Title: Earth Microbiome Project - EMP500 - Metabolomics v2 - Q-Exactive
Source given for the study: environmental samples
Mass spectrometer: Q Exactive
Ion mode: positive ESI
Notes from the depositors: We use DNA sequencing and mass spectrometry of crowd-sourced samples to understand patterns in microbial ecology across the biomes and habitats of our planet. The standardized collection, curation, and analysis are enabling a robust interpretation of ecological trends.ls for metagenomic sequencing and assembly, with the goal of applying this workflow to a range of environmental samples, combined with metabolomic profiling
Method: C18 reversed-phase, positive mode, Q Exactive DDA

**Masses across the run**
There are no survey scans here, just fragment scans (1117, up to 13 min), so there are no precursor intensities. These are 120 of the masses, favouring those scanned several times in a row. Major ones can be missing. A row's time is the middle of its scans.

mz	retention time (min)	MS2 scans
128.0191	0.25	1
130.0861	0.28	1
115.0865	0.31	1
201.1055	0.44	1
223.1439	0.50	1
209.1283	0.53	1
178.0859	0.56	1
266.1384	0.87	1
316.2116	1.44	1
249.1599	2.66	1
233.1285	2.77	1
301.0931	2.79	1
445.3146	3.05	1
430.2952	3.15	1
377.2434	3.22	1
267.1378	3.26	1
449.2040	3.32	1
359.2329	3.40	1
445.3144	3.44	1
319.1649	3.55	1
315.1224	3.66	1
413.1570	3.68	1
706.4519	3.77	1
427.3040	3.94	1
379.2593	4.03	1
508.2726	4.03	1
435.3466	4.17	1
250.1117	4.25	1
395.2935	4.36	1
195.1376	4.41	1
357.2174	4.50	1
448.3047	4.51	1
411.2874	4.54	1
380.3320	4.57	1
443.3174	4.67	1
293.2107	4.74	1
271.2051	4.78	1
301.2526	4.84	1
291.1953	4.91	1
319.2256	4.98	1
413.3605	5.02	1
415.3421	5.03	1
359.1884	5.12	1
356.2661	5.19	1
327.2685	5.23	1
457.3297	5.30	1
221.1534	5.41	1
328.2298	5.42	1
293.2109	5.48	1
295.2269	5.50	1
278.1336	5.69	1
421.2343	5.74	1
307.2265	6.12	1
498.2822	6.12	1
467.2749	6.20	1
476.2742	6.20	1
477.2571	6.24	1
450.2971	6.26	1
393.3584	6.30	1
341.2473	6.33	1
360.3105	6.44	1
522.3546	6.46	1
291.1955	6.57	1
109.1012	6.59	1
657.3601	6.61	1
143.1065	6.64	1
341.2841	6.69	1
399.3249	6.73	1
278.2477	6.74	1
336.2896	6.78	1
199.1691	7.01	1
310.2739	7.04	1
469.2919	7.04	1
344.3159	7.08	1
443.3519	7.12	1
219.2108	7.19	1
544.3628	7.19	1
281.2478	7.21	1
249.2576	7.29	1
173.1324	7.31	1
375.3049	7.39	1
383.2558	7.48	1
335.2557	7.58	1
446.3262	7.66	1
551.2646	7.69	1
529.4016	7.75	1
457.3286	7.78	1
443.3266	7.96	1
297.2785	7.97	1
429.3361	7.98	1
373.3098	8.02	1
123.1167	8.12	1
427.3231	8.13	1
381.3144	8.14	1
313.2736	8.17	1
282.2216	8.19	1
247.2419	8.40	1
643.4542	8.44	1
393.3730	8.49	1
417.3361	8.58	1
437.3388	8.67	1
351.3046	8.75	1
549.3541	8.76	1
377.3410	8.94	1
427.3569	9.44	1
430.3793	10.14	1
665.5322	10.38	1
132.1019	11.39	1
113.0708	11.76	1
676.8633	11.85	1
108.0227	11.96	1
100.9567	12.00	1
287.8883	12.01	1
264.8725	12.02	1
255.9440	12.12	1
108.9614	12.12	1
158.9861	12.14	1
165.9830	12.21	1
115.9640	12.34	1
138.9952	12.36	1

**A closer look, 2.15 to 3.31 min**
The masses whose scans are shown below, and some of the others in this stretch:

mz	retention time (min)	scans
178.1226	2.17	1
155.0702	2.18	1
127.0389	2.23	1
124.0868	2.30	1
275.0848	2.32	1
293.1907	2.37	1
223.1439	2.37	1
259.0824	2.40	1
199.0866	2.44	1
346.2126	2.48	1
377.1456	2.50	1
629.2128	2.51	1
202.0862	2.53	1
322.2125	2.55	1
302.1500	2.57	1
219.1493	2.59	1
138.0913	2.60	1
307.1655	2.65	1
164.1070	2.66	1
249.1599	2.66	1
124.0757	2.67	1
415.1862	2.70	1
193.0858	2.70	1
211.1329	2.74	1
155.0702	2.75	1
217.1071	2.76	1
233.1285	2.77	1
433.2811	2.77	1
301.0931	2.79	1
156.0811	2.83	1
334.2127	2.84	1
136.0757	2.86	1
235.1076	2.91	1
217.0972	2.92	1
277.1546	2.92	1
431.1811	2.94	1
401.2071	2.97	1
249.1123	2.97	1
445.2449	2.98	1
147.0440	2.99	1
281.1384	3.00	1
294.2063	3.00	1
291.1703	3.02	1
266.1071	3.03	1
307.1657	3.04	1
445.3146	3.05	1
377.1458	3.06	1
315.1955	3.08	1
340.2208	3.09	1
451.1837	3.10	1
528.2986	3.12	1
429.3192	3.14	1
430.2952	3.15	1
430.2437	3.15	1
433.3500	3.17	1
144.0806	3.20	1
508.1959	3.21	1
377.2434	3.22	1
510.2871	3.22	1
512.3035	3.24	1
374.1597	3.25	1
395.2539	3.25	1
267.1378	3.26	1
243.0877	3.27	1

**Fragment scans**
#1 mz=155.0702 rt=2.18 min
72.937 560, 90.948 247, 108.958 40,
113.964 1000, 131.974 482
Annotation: The ion is C8H11O3+. Some main peaks are unassigned, so the spectrum may be mixed.

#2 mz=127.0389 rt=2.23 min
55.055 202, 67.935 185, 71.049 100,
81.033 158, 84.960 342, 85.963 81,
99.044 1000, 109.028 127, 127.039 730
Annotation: Mass differences fit H2O to 109.028, CO to 99.044, CH2O2 to 81.033. Low-mass fragments fit 109.028 C6H5O2+, 99.044 C5H7O2+, 81.033 C5H5O+, 71.049 C4H7O+, 55.055 C4H7+. Formula: undetermined. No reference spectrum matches.

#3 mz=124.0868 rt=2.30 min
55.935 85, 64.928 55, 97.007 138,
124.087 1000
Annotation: Best ion formula, uncertain: C6H10N3+. This scan alone may not settle the call.

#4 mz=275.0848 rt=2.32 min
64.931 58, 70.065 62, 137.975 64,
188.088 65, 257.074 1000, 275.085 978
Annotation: The ion is C14H15N2O2S+. Another ion of the same compound would help confirm this.
Peaks: m/z 70.065 C4H8N+ | m/z 257.074 C14H13N2OS+ | m/z 275.085 C14H15N2O2S+ precursor

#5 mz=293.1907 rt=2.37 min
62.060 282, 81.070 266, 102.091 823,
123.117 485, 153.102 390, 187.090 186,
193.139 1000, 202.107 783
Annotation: Low-mass fragments fit 123.117 C9H15+, 102.091 C5H12NO+, 81.070 C6H9+, 62.060 C2H8NO+. Formula: undetermined. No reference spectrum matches.

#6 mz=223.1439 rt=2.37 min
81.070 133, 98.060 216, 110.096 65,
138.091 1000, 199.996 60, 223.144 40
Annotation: The ion is C12H19N2O2+.
Peaks: m/z 81.070 C6H9+ | m/z 98.060 C5H8NO+ | m/z 110.096 C7H12N+ | m/z 138.091 C8H12NO+ | m/z 223.144 C12H19N2O2+ precursor

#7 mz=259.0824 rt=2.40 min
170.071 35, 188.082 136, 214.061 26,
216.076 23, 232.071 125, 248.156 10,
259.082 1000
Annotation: Ion C12H11N4O3+, likely [M+H]+ of C12H10N4O3; structure open. Likely class: Pteridines and derivatives.
Peaks: m/z 170.071 C10H8N3+ | m/z 188.082 C10H10N3O+ | m/z 214.061 C11H8N3O2+ | m/z 216.076 C11H10N3O2+ | m/z 232.071 C11H10N3O3+ | m/z 259.082 C12H11N4O3+ precursor
Possible structures for C12H10N4O3 [M+H]+ (probability): 8-methoxy-7-methyl-1H-benzo[g]pteridine-2,4-dione, COc1cc2nc3[nH]c(=O)[nH]c(=O)c3nc2cc1C, p=0.10 | 11-hydroxylumichrome, Cc1cc2nc3[nH]c(=O)[nH]c(=O)c3nc2cc1CO, p=0.07 | none of these, p=0.83

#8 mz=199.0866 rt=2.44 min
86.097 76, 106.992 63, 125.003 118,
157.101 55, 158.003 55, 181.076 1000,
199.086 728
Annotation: Ion C12H11N2O+, likely [M+H]+ of C12H10N2O; structure open.
Peaks: m/z 181.076 C12H9N2+ | m/z 199.086 C12H11N2O+ precursor
Possible structures for C12H10N2O [M+H]+ (probability): OCc1nccc2c1[nH]c1ccccc12, p=0.07 | 9H-pyrido[3,4-b]indol-3-ylmethanol, OCc1cc2c(cn1)[nH]c1ccccc12, p=0.05 | 4-Nitrosodiphenylamine, O=Nc1ccc(Nc2ccccc2)cc1, p=0.03 | none of these, p=0.85

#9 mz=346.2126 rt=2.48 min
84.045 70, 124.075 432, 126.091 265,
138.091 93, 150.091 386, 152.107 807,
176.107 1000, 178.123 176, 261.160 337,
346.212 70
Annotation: Best ion formula, uncertain: C19H28N3O3+.
Peaks: m/z 84.045 C4H6NO+ | m/z 124.075 C7H10NO+ | m/z 126.091 C7H12NO+ | m/z 138.091 C8H12NO+ | m/z 150.091 C9H12NO+ | m/z 152.107 C9H14NO+ | m/z 176.107 C11H14NO+ | m/z 178.123 C11H16NO+ | m/z 261.160 C15H21N2O2+ | m/z 346.212 C19H28N3O3+ precursor

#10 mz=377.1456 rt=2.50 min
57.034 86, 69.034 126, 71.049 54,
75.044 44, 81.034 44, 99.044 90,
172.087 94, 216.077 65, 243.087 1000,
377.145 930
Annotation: Level 2: Riboflavin | C17H20N4O6 | [M+H]+ | c12nc(=O)nc(O)c-1nc1cc(C)c(C)cc1n2CC(O)C(O)C(O)CO.
Peaks: m/z 57.034 C3H5O+ | m/z 69.034 C4H5O+ | m/z 71.049 C4H7O+ | m/z 75.044 C3H7O2+ | m/z 81.034 C5H5O+ | m/z 99.044 C5H7O2+ | m/z 172.087 C10H10N3+ | m/z 216.077 C11H10N3O2+ | m/z 243.087 C12H11N4O2+ from *n1c2nc(=O)nc(O)c-2nc2cc(C)c(C)cc21 | m/z 377.145 C17H21N4O6+ precursor

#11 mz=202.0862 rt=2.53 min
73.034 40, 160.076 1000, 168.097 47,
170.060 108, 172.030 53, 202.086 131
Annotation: Best ion formula, uncertain: C12H12NO2+.
Peaks: m/z 160.076 C10H10NO+ | m/z 170.060 C11H8NO+ | m/z 202.086 C12H12NO2+ precursor
Possible structures for C12H11NO2 [M+H]+ (probability): CC(=O)Nc1cccc2ccc(O)cc12, p=0.16 | N-(6-hydroxynaphthalen-1-yl)acetamide, CC(=O)Nc1cccc2cc(O)ccc12, p=0.11 | none of these, p=0.73

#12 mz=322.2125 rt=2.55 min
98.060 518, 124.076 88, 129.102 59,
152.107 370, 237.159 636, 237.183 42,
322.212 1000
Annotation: Ion C17H28N3O3+, likely [M+H]+ of C17H27N3O3; structure open.
Peaks: m/z 98.060 C5H8NO+ | m/z 124.076 C7H10NO+ | m/z 129.102 C6H13N2O+ | m/z 152.107 C9H14NO+ | m/z 237.159 C13H21N2O2+ | m/z 322.212 C17H28N3O3+ precursor

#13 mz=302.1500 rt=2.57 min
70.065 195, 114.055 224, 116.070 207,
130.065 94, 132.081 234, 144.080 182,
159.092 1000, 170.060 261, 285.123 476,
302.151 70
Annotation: [M+H]+ of C16H19N3O3: trp-pro, NC(Cc1c[nH]c2ccccc12)C(=O)N1CCCC1C(=O)O, or an isomer much like it. Likely class: Carboxylic acids and derivatives.
Peaks: m/z 70.065 C4H8N+ | m/z 114.055 C5H8NO2+ | m/z 116.070 C5H10NO2+ | m/z 130.065 C9H8N+ | m/z 132.081 C9H10N+ | m/z 144.080 C10H10N+ | m/z 159.092 C10H11N2+ | m/z 170.060 C11H8NO+ | m/z 285.123 C16H17N2O3+ | m/z 302.151 C16H20N3O3+ precursor

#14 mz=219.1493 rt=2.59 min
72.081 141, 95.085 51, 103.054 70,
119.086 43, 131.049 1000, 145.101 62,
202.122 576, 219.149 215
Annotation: [M+H]+ of C13H18N2O; best candidate, uncertain: Cinnamoyl putrescin, NCCCCNC(=O)C=Cc1ccccc1. Likely class: Cinnamic acids and derivatives.
Peaks: m/z 72.081 C4H10N+ | m/z 95.085 C7H11+ | m/z 103.054 C8H7+ | m/z 119.086 C9H11+ | m/z 131.049 C9H7O+ | m/z 145.101 C11H13+ | m/z 202.122 C13H16NO+ | m/z 219.149 C13H19N2O+ precursor
Possible structures for C13H18N2O [M+H]+ (probability): Cinnamoyl putrescin, NCCCCNC(=O)C=Cc1ccccc1, p=0.67 | none of these, p=0.33

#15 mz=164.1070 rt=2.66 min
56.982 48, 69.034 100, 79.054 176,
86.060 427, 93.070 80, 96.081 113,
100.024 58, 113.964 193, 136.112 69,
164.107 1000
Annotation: The ion is C10H14NO+.
Peaks: m/z 69.034 C4H5O+ | m/z 79.054 C6H7+ | m/z 86.060 C4H8NO+ | m/z 93.070 C7H9+ | m/z 96.081 C6H10N+ | m/z 136.112 C9H14N+ | m/z 164.107 C10H14NO+ precursor

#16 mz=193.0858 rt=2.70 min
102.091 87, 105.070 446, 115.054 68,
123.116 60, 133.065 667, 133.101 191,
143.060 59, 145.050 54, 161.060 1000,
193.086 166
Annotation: The ion is C11H13O3+.
Peaks: m/z 105.070 C8H9+ | m/z 115.054 C9H7+ | m/z 133.065 C9H9O+ | m/z 161.060 C10H9O2+ | m/z 193.086 C11H13O3+ precursor

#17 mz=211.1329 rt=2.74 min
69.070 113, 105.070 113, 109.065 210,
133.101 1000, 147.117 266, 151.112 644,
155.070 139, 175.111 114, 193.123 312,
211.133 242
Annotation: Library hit: Jasmonic acid; C12H18O3; [M+H]+; C(C=CCC)C1C(=O)CCC1CC(=O)O.
Peaks: m/z 69.070 C5H9+ from *CC=CCC | m/z 105.070 C8H9+ | m/z 109.065 C7H9O+ | m/z 133.101 C10H13+ | m/z 147.117 C11H15+ | m/z 151.112 C10H15O+ from *C1CCC(=O)C1CC=CCC | m/z 155.070 C8H11O3+ from *CC1C(=O)CCC1CC(=O)O | m/z 175.111 C12H15O+ | m/z 193.123 C12H17O2+ | m/z 211.133 C12H19O3+ precursor

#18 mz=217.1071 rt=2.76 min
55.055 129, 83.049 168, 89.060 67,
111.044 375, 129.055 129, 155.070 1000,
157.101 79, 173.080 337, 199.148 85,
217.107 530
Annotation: The ion is C10H17O5+.
Peaks: m/z 55.055 C4H7+ | m/z 83.049 C5H7O+ | m/z 89.060 C4H9O2+ | m/z 111.044 C6H7O2+ | m/z 129.055 C6H9O3+ | m/z 155.070 C8H11O3+ | m/z 173.080 C8H13O4+ | m/z 217.107 C10H17O5+ precursor

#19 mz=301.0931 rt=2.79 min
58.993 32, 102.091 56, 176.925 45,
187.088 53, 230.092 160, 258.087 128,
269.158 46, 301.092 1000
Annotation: Best ion formula, uncertain: C14H13N4O4+.
Peaks: m/z 230.092 C12H12N3O2+ | m/z 258.087 C13H12N3O3+ | m/z 301.092 C14H13N4O4+ precursor
Possible structures for C14H12N4O4 [M+H]+ (probability): O=C1CCCN1c1ccc2oc(-c3[nH]c(=O)[nH]c3O)cc2n1, p=0.16 | 2-(7,8-dimethyl-2,4-dioxobenzo[g]pteridin-10-yl)acetic acid, Cc1cc2nc3c(=O)[nH]c(=O)nc-3n(CC(=O)O)c2cc1C, p=0.05 | none of these, p=0.79

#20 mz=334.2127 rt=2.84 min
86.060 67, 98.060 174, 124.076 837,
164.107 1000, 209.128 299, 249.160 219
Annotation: Ion C18H28N3O3+, likely [M+H]+ of C18H27N3O3; structure open.
Peaks: m/z 86.060 C4H8NO+ | m/z 98.060 C5H8NO+ | m/z 124.076 C7H10NO+ | m/z 164.107 C10H14NO+ | m/z 209.128 C11H17N2O2+ | m/z 249.160 C14H21N2O2+
Possible structures for C18H27N3O3 [M+H]+ (probability): O=C1CCCN1C=CCC(CCN1CCCC1=O)N1CCCC1=O (in silico), p=0.07 | O=C1CCCN1C1CC(N2CCCC2=O)CC(N2CCCC2=O)C1 (in silico), p=0.03 | none of these, p=0.90

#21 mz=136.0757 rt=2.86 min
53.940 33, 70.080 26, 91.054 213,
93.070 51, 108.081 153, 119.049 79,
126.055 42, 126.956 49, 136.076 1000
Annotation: The ion is C8H10NO+.
Peaks: m/z 91.054 C7H7+ | m/z 93.070 C7H9+ | m/z 108.081 C7H10N+ | m/z 119.049 C8H7O+ | m/z 136.076 C8H10NO+ precursor

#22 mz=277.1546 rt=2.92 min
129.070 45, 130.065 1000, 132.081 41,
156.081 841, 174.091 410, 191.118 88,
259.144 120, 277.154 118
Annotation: Best ion formula, uncertain: C15H21N2O3+.
Peaks: m/z 129.070 C10H9+ | m/z 130.065 C9H8N+ | m/z 132.081 C9H10N+ | m/z 156.081 C11H10N+ | m/z 174.091 C11H12NO+ | m/z 191.118 C11H15N2O+ | m/z 259.144 C15H19N2O2+ | m/z 277.154 C15H21N2O3+ precursor

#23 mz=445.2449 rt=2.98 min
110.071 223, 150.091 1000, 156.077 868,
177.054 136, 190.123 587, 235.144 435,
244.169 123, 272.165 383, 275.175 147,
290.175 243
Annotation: Low-mass fragments fit 156.077 C6H10N3O2+, 150.091 C9H12NO+, 110.071 C5H8N3+. Often a marker: 110.071 (histidine immonium); isomers are possible. Tentative formulas, best first: C23H33N4O5+ 0.19. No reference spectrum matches.

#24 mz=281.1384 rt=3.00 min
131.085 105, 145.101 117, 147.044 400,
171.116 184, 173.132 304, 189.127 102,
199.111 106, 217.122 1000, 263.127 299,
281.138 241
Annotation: Ion C15H21O5+, likely [M+H]+ of C15H20O5; structure open.
Peaks: m/z 131.085 C10H11+ | m/z 145.101 C11H13+ | m/z 147.044 C9H7O2+ | m/z 171.116 C13H15+ | m/z 173.132 C13H17+ | m/z 189.127 C13H17O+ | m/z 199.111 C14H15O+ | m/z 217.122 C14H17O2+ | m/z 263.127 C15H19O4+ | m/z 281.138 C15H21O5+ precursor

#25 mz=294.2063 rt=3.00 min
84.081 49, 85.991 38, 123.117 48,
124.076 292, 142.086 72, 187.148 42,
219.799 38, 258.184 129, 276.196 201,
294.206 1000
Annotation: The ion is C17H28NO3+.
Peaks: m/z 84.081 C5H10N+ | m/z 123.117 C9H15+ | m/z 124.076 C7H10NO+ | m/z 142.086 C7H12NO2+ | m/z 187.148 C14H19+ | m/z 258.184 C17H24NO+ | m/z 276.196 C17H26NO2+ | m/z 294.206 C17H28NO3+ precursor

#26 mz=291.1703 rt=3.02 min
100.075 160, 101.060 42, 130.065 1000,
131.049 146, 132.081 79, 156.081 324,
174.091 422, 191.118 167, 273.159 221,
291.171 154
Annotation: Ion C16H23N2O3+, likely [M+H]+ of C16H22N2O3; structure open. Likely class: Indoles and derivatives.
Peaks: m/z 100.075 C5H10NO+ | m/z 101.060 C5H9O2+ | m/z 130.065 C9H8N+ | m/z 131.049 C9H7O+ | m/z 132.081 C9H10N+ | m/z 156.081 C11H10N+ | m/z 174.091 C11H12NO+ | m/z 191.118 C11H15N2O+ | m/z 273.159 C16H21N2O2+ | m/z 291.171 C16H23N2O3+ precursor

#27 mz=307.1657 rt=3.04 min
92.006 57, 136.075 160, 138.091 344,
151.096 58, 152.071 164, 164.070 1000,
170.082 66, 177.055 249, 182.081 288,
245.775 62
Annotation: The ion is C16H23N2O4+.
Peaks: m/z 136.075 C8H10NO+ | m/z 138.091 C8H12NO+ | m/z 151.096 C6H15O4+ | m/z 152.071 C8H10NO2+ | m/z 164.070 C9H10NO2+ | m/z 170.082 C8H12NO3+ | m/z 177.055 C10H9O3+ | m/z 182.081 C9H12NO3+

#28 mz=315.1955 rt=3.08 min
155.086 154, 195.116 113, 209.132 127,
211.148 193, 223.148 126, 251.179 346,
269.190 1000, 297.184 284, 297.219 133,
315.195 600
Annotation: The ion is C20H27O3+. Likely class: Prenol lipids.
Peaks: m/z 155.086 C12H11+ | m/z 195.116 C15H15+ | m/z 209.132 C16H17+ | m/z 211.148 C16H19+ | m/z 223.148 C17H19+ | m/z 251.179 C19H23+ | m/z 269.190 C19H25O+ | m/z 297.184 C20H25O2+ | m/z 315.195 C20H27O3+ precursor

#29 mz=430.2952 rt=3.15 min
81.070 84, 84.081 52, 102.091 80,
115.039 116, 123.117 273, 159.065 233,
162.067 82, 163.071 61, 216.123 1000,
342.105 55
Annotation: Best ion formula, uncertain: C26H40NO4+.
Peaks: m/z 81.070 C6H9+ | m/z 84.081 C5H10N+ | m/z 102.091 C5H12NO+ | m/z 115.039 C5H7O3+ | m/z 123.117 C9H15+ | m/z 159.065 C7H11O4+ | m/z 216.123 C10H18NO4+

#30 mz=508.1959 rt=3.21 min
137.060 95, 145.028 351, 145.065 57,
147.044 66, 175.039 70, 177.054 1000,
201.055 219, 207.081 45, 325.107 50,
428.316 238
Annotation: Best ion formula, uncertain: C28H30NO8+.
Peaks: m/z 137.060 C8H9O2+ | m/z 145.028 C9H5O2+ | m/z 145.065 C10H9O+ | m/z 147.044 C9H7O2+ | m/z 175.039 C10H7O3+ | m/z 177.054 C10H9O3+ | m/z 201.055 C12H9O3+ | m/z 207.081 C15H11O+ | m/z 325.107 C19H17O5+

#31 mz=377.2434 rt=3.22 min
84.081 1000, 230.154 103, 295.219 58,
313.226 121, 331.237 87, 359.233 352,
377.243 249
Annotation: Best ion formula, uncertain: C21H33N2O4+.
Peaks: m/z 84.081 C5H10N+ | m/z 230.154 C15H20NO+ | m/z 313.226 C20H29N2O+ | m/z 331.237 C20H31N2O2+ | m/z 359.233 C21H31N2O3+ | m/z 377.243 C21H33N2O4+ precursor

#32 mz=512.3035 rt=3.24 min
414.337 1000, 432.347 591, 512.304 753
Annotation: Ion C27H46NO6S+, likely [M+H]+ of C27H45NO6S; structure open.
Peaks: m/z 414.337 C27H44NO2+ | m/z 432.347 C27H46NO3+ | m/z 512.304 C27H46NO6S+ precursor
Possible structures for C27H45NO6S [M+H]+ (probability): CC1CCC2N(C1)CC1C3CC4C(CC(O)C5CC(OS(=O)(=O)O)CCC54C)C3CCC1C2(C)O (in silico), p=0.15 | none of these, p=0.85

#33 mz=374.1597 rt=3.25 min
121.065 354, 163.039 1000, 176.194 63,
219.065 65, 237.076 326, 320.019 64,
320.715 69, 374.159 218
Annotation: Best ion formula, uncertain: C20H24NO6+.
Peaks: m/z 121.065 C8H9O+ | m/z 163.039 C9H7O3+ | m/z 219.065 C12H11O4+ | m/z 237.076 C12H13O5+ | m/z 374.159 C20H24NO6+ precursor

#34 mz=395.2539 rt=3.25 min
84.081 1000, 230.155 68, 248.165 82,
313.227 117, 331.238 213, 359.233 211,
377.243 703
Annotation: Best ion formula, uncertain: C21H35N2O5+.
Peaks: m/z 84.081 C5H10N+ | m/z 230.155 C15H20NO+ | m/z 248.165 C15H22NO2+ | m/z 313.227 C20H29N2O+ | m/z 331.238 C20H31N2O2+ | m/z 359.233 C21H31N2O3+ | m/z 377.243 C21H33N2O4+

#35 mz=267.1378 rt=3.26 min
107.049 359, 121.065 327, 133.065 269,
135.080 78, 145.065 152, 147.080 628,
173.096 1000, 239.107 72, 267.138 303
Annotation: The ion is C18H19O2+.
Peaks: m/z 107.049 C7H7O+ | m/z 121.065 C8H9O+ | m/z 133.065 C9H9O+ | m/z 135.080 C9H11O+ | m/z 145.065 C10H9O+ | m/z 147.080 C10H11O+ | m/z 173.096 C12H13O+ | m/z 239.107 C16H15O2+ | m/z 267.138 C18H19O2+ precursor

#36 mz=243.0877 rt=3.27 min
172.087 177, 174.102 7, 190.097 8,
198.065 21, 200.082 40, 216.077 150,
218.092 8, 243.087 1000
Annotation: Neutral formula C12H10N4O2 ([M+H]+); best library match lumichrome, SMILES Cc1cc2nc3nc(O)nc(O)c3nc2cc1C. (Pteridines and derivatives).
Peaks: m/z 172.087 C10H10N3+ | m/z 198.065 C11H8N3O+ | m/z 200.082 C11H10N3O+ | m/z 216.077 C11H10N3O2+ | m/z 243.087 C12H11N4O2+ precursor

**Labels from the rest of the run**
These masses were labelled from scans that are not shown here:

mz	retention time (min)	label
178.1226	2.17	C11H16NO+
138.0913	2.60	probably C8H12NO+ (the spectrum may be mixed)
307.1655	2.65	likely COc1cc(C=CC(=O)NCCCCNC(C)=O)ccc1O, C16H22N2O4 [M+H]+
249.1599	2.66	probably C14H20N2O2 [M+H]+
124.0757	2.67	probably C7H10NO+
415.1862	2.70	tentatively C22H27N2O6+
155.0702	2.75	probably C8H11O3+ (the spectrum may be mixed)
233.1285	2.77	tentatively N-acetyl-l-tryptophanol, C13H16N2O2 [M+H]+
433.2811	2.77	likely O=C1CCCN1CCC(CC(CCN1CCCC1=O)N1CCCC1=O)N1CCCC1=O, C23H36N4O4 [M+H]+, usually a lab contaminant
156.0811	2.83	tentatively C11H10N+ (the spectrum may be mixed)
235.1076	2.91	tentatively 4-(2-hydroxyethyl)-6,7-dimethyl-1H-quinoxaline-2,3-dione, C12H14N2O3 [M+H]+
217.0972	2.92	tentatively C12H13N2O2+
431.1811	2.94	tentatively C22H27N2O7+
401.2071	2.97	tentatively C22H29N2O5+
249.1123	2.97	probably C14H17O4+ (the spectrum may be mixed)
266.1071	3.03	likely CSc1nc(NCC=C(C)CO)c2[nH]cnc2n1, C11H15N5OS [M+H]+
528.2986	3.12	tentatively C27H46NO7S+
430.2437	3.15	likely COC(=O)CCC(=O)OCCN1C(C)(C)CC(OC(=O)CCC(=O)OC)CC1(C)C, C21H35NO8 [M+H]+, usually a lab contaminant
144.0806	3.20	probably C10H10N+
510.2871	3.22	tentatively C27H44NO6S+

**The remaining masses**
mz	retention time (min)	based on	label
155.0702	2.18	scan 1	probably C8H11O3+ (the spectrum may be mixed)
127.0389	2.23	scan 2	unknown
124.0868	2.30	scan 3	tentatively C6H10N3+
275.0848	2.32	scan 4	probably C14H15N2O2S+
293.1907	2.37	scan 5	unknown
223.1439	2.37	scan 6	C12H19N2O2+
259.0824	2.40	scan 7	probably C12H10N4O3 [M+H]+
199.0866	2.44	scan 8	probably C12H10N2O [M+H]+
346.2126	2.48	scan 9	tentatively C19H28N3O3+
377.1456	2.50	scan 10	putatively Riboflavin, C17H20N4O6 [M+H]+
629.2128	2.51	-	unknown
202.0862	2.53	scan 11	tentatively C12H12NO2+
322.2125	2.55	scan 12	probably C17H27N3O3 [M+H]+
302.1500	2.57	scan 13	trp-pro or an isomer, C16H19N3O3 [M+H]+
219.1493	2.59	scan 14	tentatively Cinnamoyl putrescin, C13H18N2O [M+H]+
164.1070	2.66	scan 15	C10H14NO+
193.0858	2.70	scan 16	C11H13O3+
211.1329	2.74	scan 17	putatively Jasmonic acid, C12H18O3 [M+H]+
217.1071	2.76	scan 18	C10H17O5+
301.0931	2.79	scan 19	tentatively C14H13N4O4+
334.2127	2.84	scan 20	probably C18H27N3O3 [M+H]+
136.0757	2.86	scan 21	C8H10NO+
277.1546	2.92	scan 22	tentatively C15H21N2O3+
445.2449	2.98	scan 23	unknown
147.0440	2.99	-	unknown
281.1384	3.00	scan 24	probably C15H20O5 [M+H]+
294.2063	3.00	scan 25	C17H28NO3+
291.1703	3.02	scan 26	probably C16H22N2O3 [M+H]+
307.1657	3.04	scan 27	C16H23N2O4+
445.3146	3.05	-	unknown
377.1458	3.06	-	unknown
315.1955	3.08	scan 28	C20H27O3+
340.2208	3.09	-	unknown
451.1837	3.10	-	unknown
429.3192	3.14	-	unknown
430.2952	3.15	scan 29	tentatively C26H40NO4+
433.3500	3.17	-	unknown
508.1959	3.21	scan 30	tentatively C28H30NO8+
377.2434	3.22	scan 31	tentatively C21H33N2O4+
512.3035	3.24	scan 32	probably C27H45NO6S [M+H]+
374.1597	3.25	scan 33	tentatively C20H24NO6+
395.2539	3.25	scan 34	tentatively C21H35N2O5+
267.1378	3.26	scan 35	C18H19O2+
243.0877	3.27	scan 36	putatively lumichrome, C12H10N4O2 [M+H]+